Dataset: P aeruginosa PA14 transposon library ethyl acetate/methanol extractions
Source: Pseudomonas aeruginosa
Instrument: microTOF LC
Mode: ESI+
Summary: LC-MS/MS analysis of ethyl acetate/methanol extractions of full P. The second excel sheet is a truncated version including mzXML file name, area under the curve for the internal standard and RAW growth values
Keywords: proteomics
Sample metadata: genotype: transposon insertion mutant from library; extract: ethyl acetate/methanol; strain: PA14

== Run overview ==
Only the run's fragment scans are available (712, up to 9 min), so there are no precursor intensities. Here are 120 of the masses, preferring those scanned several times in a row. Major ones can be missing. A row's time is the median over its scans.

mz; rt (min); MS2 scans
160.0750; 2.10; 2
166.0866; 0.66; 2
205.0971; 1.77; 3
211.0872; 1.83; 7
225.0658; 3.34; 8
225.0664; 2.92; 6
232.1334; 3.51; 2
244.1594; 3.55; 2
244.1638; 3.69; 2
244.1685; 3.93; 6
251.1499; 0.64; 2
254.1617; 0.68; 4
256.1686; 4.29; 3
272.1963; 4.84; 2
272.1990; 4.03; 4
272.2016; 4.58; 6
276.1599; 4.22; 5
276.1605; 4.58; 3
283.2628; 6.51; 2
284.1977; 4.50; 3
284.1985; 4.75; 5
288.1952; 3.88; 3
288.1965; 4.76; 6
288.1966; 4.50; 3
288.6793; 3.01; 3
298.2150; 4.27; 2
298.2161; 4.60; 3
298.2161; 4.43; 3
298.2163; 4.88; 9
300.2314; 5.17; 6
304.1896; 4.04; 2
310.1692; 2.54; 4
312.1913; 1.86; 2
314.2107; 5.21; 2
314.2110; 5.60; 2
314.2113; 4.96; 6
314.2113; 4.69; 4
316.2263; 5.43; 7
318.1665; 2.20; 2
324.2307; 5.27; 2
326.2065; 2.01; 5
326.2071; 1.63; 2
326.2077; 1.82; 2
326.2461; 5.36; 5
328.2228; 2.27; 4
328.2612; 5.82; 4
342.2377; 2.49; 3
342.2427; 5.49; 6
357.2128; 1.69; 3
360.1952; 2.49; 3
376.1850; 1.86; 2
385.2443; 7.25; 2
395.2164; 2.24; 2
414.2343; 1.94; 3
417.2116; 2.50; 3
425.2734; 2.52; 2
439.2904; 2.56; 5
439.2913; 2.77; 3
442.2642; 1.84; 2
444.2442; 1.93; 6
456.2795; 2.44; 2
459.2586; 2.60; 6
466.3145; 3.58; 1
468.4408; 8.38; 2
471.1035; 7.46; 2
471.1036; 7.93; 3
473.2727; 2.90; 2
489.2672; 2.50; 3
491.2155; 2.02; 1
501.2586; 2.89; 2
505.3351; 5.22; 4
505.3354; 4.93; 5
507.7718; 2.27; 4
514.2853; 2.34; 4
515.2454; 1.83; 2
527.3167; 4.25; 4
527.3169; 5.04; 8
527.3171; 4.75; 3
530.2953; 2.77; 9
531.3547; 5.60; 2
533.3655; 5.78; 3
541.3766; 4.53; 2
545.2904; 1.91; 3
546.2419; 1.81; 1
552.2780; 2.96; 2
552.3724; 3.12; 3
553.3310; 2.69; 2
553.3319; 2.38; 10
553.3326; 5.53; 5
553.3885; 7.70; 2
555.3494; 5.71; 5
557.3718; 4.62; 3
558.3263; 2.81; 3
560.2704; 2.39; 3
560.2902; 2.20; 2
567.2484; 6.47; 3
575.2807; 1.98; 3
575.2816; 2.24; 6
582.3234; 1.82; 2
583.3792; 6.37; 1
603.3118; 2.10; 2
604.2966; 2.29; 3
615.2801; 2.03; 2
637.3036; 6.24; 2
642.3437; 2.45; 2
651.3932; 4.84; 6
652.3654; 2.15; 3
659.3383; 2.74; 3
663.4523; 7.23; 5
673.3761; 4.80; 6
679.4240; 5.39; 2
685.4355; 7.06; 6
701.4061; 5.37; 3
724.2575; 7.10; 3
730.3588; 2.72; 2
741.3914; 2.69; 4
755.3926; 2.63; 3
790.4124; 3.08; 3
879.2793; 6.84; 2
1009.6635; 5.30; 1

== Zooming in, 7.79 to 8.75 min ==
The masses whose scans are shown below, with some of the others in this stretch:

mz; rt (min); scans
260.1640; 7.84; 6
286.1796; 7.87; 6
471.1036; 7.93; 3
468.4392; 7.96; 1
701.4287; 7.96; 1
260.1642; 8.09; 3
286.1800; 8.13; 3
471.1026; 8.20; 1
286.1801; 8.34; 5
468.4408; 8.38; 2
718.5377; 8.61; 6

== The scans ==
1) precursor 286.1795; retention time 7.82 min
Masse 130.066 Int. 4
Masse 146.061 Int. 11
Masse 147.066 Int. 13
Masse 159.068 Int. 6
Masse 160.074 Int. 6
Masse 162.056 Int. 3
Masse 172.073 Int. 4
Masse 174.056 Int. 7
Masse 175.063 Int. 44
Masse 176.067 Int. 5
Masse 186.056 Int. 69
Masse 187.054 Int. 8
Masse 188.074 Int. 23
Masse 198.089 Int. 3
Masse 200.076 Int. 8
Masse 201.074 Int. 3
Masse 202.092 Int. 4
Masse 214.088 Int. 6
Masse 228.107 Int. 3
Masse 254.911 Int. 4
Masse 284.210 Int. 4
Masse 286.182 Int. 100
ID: Likely calcium adduct ion: CaC15H29NNa+. Confidence 0.79.

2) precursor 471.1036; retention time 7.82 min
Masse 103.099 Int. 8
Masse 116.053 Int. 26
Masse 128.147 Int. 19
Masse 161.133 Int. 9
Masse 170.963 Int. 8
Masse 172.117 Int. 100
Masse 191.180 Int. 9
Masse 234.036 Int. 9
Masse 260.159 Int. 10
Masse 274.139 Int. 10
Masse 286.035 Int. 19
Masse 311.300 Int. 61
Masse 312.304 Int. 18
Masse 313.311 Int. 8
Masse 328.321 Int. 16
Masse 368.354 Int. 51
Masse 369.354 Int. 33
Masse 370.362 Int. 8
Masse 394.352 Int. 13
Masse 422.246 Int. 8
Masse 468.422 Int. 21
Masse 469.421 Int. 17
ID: Ion formula probably C26H16N4NaO4+. This ion alone may not settle the call. Much of the strong signal is not assigned to this ion.

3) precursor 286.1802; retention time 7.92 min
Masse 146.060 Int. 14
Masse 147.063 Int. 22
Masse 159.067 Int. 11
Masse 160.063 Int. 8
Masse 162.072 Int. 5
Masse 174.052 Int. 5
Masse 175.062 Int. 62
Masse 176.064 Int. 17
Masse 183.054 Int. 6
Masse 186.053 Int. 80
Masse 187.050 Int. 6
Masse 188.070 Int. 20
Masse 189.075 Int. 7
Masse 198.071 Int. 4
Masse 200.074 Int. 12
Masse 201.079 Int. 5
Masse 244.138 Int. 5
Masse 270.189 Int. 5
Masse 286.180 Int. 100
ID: Likely calcium adduct ion: CaC15H29NNa+. Confidence 0.79.

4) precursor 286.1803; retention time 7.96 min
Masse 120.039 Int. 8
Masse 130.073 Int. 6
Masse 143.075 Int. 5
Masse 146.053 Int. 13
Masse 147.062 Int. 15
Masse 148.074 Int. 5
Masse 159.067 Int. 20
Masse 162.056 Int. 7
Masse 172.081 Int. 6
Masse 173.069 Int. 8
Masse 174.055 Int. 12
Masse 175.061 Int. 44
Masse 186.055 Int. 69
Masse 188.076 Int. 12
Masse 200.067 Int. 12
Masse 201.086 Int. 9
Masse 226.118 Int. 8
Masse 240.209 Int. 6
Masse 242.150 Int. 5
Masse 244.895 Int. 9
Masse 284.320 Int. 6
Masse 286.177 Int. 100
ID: C18H24NO2+; most likely C18H23NO2 as [M+H]+. No structure assigned. Confidence 0.73.
Possible structures for C18H23NO2 [M+H]+ (probability): 1-hydroxy-2-(non-1-en-1-yl)quinolin-4-one, CCCCCCCC=Cc1cc(=O)c2ccccc2n1O (0.21); 1-hydroxy-2-[(E)-non-2-enyl]quinolin-4-one, CCCCCCC=CCc1cc(=O)c2ccccc2n1O (0.04); other (0.75)
Peak assignments: 286.177 = precursor; 186.055 = C11H8NO2+; 174.055 = C10H8NO2+; 162.056 = C9H8NO2+; 148.074 = C9H10NO+

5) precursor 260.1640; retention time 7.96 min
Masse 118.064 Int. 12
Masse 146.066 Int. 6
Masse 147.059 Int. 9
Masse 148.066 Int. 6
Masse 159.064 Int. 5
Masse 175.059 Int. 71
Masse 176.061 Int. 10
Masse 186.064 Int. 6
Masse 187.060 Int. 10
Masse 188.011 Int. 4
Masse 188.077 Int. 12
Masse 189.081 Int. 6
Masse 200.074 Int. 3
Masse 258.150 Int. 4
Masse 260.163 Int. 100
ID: Ion formula probably C16H22NO2+. A better scan would help confirm this.

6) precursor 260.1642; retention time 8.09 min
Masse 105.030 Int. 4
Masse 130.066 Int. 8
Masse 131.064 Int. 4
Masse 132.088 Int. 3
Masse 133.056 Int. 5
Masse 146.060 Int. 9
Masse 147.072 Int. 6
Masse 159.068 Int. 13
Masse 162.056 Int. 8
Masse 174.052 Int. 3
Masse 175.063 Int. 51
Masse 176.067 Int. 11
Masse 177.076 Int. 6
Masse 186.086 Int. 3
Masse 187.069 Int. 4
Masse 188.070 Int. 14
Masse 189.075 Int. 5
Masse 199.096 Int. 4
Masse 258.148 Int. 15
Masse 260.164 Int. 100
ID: C16H22NO2+; most likely C16H21NO2 as [M+H]+. No structure assigned. Confidence 0.74.
Possible structures for C16H21NO2 [M+H]+ (probability): 2-heptyl-3-hydroxy-4(1H)-Quinolone, CCCCCCCc1nc2ccccc2c(O)c1O (0.24); other (0.76)
Peak assignments: 260.164 = precursor; 188.070 = C11H10NO2+; 162.056 = C9H8NO2+; 146.060 = C9H8NO+; 130.066 = C9H8N+

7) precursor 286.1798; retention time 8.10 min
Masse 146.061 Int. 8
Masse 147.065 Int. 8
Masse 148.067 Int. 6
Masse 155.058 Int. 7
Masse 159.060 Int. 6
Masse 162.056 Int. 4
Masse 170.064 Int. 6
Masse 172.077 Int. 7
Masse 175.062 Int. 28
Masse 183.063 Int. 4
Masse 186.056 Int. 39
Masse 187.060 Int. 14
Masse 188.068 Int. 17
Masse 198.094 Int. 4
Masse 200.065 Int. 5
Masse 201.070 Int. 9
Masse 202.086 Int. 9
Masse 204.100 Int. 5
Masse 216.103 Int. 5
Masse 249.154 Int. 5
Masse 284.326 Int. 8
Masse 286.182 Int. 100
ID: C18H24NO2+; most likely C18H23NO2 as [M+H]+. No structure assigned. Confidence 0.89. Likely class: Quinolines and derivatives.
Possible structures for C18H23NO2 [M+H]+ (probability): 1-hydroxy-2-(non-1-en-1-yl)quinolin-4-one, CCCCCCCC=Cc1cc(=O)c2ccccc2n1O (0.31); CCCCCCCC=Cc1[nH]c2ccccc2c(=O)c1O (in silico) (0.12); other (0.57)
Peak assignments: 286.182 = precursor; 216.103 = C13H14NO2+; 204.100 = C12H14NO2+; 202.086 = C12H12NO2+; 198.094 = C13H12NO+; 186.056 = C11H8NO2+; 172.077 = C11H10NO+; 162.056 = C9H8NO2+; 146.061 = C9H8NO+

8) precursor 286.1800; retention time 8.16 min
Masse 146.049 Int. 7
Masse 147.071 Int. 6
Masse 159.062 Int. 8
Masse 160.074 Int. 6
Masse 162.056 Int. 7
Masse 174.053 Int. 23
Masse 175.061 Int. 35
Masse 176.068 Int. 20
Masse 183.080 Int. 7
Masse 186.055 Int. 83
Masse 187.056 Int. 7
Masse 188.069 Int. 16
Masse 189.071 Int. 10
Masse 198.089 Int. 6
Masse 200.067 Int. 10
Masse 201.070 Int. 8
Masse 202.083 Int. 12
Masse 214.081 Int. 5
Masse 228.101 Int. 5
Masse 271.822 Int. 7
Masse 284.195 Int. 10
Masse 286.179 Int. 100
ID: Ion formula probably C18H24NO2+. A better scan would help confirm this. Confidence 0.67.
Possible structures for C18H23NO2 [M+H]+ (probability): 1-hydroxy-2-(non-1-en-1-yl)quinolin-4-one, CCCCCCCC=Cc1cc(=O)c2ccccc2n1O (0.06); CCCCCC=CCc1c(C)c(O)c2ccccc2[n+]1[O-] (0.04); other (0.90)
Peak assignments: 286.179 = precursor; 228.101 = C14H14NO2+; 198.089 = C13H12NO+; 188.069 = C11H10NO2+; 186.055 = C11H8NO2+; 183.080 = C13H11O+; 174.053 = C10H8NO2+; 162.056 = C9H8NO2+; 160.074 = C10H10NO+

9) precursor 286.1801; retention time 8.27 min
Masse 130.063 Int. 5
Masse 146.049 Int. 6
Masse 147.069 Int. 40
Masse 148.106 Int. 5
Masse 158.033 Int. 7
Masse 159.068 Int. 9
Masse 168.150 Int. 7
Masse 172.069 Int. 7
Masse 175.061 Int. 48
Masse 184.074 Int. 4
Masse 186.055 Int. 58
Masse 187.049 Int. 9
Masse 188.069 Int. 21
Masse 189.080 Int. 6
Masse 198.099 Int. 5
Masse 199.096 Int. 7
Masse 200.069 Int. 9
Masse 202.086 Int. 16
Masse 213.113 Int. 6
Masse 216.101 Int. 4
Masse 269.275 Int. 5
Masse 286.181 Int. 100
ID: Likely calcium adduct ion: CaC15H29NNa+. Confidence 0.79.

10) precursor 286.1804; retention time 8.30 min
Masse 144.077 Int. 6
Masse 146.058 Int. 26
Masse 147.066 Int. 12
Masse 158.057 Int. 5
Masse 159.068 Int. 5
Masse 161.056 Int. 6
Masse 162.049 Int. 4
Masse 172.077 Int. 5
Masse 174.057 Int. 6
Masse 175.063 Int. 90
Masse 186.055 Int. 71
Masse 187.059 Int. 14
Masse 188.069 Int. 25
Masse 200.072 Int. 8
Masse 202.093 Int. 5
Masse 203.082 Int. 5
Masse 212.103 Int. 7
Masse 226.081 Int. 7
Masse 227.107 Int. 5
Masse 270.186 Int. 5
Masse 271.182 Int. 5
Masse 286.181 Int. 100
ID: Likely calcium adduct ion: CaC15H29NNa+. Confidence 0.79.

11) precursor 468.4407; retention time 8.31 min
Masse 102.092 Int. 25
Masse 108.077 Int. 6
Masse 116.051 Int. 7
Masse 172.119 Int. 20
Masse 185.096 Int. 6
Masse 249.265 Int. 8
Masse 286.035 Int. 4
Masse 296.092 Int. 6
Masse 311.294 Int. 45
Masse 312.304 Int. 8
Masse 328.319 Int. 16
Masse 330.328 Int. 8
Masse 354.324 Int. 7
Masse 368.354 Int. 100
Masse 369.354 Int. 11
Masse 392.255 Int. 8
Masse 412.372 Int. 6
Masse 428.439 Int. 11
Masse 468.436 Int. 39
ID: Likely CCCCCCCCCCCCCCCCCC(=O)OCCN1C(C)(C)CC(O)CC1(C)C or a close isomer (C29H57NO3, [M+H]+). Confidence 0.72. Likely class: Fatty Acyls.
Peak assignments: 468.436 = precursor; 369.354 = C27H45+; 368.354 = C23H46NO2+; 328.319 = C20H42NO2+; 311.294 = C20H39O2+; 102.092 = C5H12NO+

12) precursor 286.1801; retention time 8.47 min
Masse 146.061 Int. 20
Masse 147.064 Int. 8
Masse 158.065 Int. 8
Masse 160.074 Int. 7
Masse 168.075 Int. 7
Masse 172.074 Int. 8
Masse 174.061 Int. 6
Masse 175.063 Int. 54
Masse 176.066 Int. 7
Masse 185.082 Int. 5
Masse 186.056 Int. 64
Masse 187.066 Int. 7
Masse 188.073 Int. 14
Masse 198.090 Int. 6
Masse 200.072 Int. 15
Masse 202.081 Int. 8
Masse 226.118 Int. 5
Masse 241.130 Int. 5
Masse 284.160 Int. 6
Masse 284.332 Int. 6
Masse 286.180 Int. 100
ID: Likely calcium adduct ion: CaC15H29NNa+. Confidence 0.79.

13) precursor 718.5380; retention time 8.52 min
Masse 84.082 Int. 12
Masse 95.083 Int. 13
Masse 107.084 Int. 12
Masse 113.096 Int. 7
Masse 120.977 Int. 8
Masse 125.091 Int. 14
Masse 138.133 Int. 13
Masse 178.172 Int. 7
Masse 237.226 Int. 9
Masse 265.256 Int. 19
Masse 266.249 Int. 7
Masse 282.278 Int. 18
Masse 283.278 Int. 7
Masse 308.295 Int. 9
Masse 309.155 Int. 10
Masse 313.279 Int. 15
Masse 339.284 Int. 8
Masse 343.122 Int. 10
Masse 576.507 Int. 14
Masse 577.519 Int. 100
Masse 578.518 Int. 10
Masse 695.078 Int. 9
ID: C39H77NO8P+; most likely C39H76NO8P as [M+H]+. No structure assigned. Confidence 0.90. Likely class: Glycerophospholipids.
Peak assignments: 578.518 = C36H68NO4+; 577.519 = C37H69O4+; 576.507 = C33H71NO4P+; 308.295 = C20H38NO+; 282.278 = C18H36NO+; 266.249 = C17H32NO+; 113.096 = C7H13O+; 107.084 = C8H11+; 84.082 = C5H10N+

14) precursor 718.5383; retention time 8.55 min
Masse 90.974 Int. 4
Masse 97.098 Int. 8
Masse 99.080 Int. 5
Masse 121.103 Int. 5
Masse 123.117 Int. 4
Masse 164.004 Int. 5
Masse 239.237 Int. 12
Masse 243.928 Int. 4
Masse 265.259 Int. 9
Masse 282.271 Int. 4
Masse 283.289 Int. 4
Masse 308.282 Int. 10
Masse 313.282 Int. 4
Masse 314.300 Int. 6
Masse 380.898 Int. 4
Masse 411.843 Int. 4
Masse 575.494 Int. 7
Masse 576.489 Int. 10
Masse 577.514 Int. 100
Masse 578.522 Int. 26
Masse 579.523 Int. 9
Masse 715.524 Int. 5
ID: C39H77NO8P+; most likely C39H76NO8P as [M+H]+. No structure assigned. Confidence 0.90. Likely class: Glycerophospholipids.
Peak assignments: 578.522 = C33H73NO4P+; 239.237 = C16H31O+; 121.103 = C9H13+; 99.080 = C6H11O+

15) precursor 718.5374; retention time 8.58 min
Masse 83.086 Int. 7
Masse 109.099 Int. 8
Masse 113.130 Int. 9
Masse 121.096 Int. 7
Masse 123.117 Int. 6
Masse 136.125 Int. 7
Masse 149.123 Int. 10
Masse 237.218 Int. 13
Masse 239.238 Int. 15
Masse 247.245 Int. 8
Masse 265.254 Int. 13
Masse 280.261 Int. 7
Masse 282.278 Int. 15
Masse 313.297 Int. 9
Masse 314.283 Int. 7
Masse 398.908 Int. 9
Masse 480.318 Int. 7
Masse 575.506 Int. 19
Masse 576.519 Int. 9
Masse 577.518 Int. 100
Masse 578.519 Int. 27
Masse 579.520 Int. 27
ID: C39H77NO8P+; most likely C39H76NO8P as [M+H]+. No structure assigned. Confidence 0.94. Likely class: Glycerophospholipids.
Peak assignments: 577.518 = C37H69O4+; 575.506 = C37H67O4+; 314.283 = C22H36N+; 282.278 = C18H36NO+; 280.261 = C18H34NO+; 265.254 = C18H33O+; 247.245 = C18H31+; 239.238 = C16H31O+; 123.117 = C9H15+; 83.086 = C6H11+

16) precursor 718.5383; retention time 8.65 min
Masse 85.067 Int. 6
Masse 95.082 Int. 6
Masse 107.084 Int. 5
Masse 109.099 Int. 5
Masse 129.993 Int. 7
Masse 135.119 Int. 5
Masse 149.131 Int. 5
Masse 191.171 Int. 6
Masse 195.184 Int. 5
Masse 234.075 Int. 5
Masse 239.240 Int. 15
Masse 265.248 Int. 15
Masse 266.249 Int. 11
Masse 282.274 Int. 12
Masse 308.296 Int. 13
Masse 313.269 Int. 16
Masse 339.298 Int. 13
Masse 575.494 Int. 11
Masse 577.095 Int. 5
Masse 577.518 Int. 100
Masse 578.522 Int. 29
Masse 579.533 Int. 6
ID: C39H77NO8P+; most likely C39H76NO8P as [M+H]+. No structure assigned. Confidence 0.92. Likely class: Glycerophospholipids.
Peak assignments: 579.533 = C37H71O4+; 577.518 = C37H69O4+; 308.296 = C20H38NO+; 266.249 = C17H32NO+; 149.131 = C11H17+; 135.119 = C10H15+; 107.084 = C8H11+

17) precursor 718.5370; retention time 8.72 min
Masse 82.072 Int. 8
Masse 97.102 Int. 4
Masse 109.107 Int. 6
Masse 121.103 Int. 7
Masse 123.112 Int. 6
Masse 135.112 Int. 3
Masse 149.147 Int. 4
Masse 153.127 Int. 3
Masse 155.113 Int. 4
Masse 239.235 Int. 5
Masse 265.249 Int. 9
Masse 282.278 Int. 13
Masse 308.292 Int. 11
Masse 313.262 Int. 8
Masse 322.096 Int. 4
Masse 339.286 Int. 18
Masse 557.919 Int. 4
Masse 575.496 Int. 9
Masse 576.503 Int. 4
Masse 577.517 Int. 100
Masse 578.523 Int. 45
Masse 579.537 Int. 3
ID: C39H77NO8P+; most likely C39H76NO8P as [M+H]+. No structure assigned. Confidence 0.98. Likely class: Glycerophospholipids.
Peak assignments: 577.517 = C37H69O4+; 339.286 = C21H39O3+; 308.292 = C20H38NO+; 282.278 = C18H36NO+; 239.235 = C16H31O+; 97.102 = C7H13+

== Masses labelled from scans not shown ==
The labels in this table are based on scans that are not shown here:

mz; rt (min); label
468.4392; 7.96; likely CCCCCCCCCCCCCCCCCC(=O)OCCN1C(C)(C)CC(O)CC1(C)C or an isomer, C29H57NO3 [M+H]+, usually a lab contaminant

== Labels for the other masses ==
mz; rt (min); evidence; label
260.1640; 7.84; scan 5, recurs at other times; tentatively C16H22NO2+ (perhaps background, or a peak's tail)
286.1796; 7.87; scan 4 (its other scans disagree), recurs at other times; probably C18H23NO2 [M+H]+ (perhaps background, or a peak's tail)
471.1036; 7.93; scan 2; tentatively C26H16N4NaO4+ (the spectrum may be mixed)
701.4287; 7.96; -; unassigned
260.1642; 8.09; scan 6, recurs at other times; probably C16H21NO2 [M+H]+ (perhaps background, or a peak's tail)
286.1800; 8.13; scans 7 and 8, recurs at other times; probably C18H23NO2 [M+H]+ (perhaps background, or a peak's tail)
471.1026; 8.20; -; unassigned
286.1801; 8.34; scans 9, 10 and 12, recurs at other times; probably a calcium adduct ion (perhaps background, or a peak's tail)
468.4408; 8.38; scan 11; likely CCCCCCCCCCCCCCCCCC(=O)OCCN1C(C)(C)CC(O)CC1(C)C or an isomer, C29H57NO3 [M+H]+, usually a lab contaminant
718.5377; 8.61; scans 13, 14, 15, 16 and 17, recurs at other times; probably C39H76NO8P [M+H]+ (perhaps background, or a peak's tail)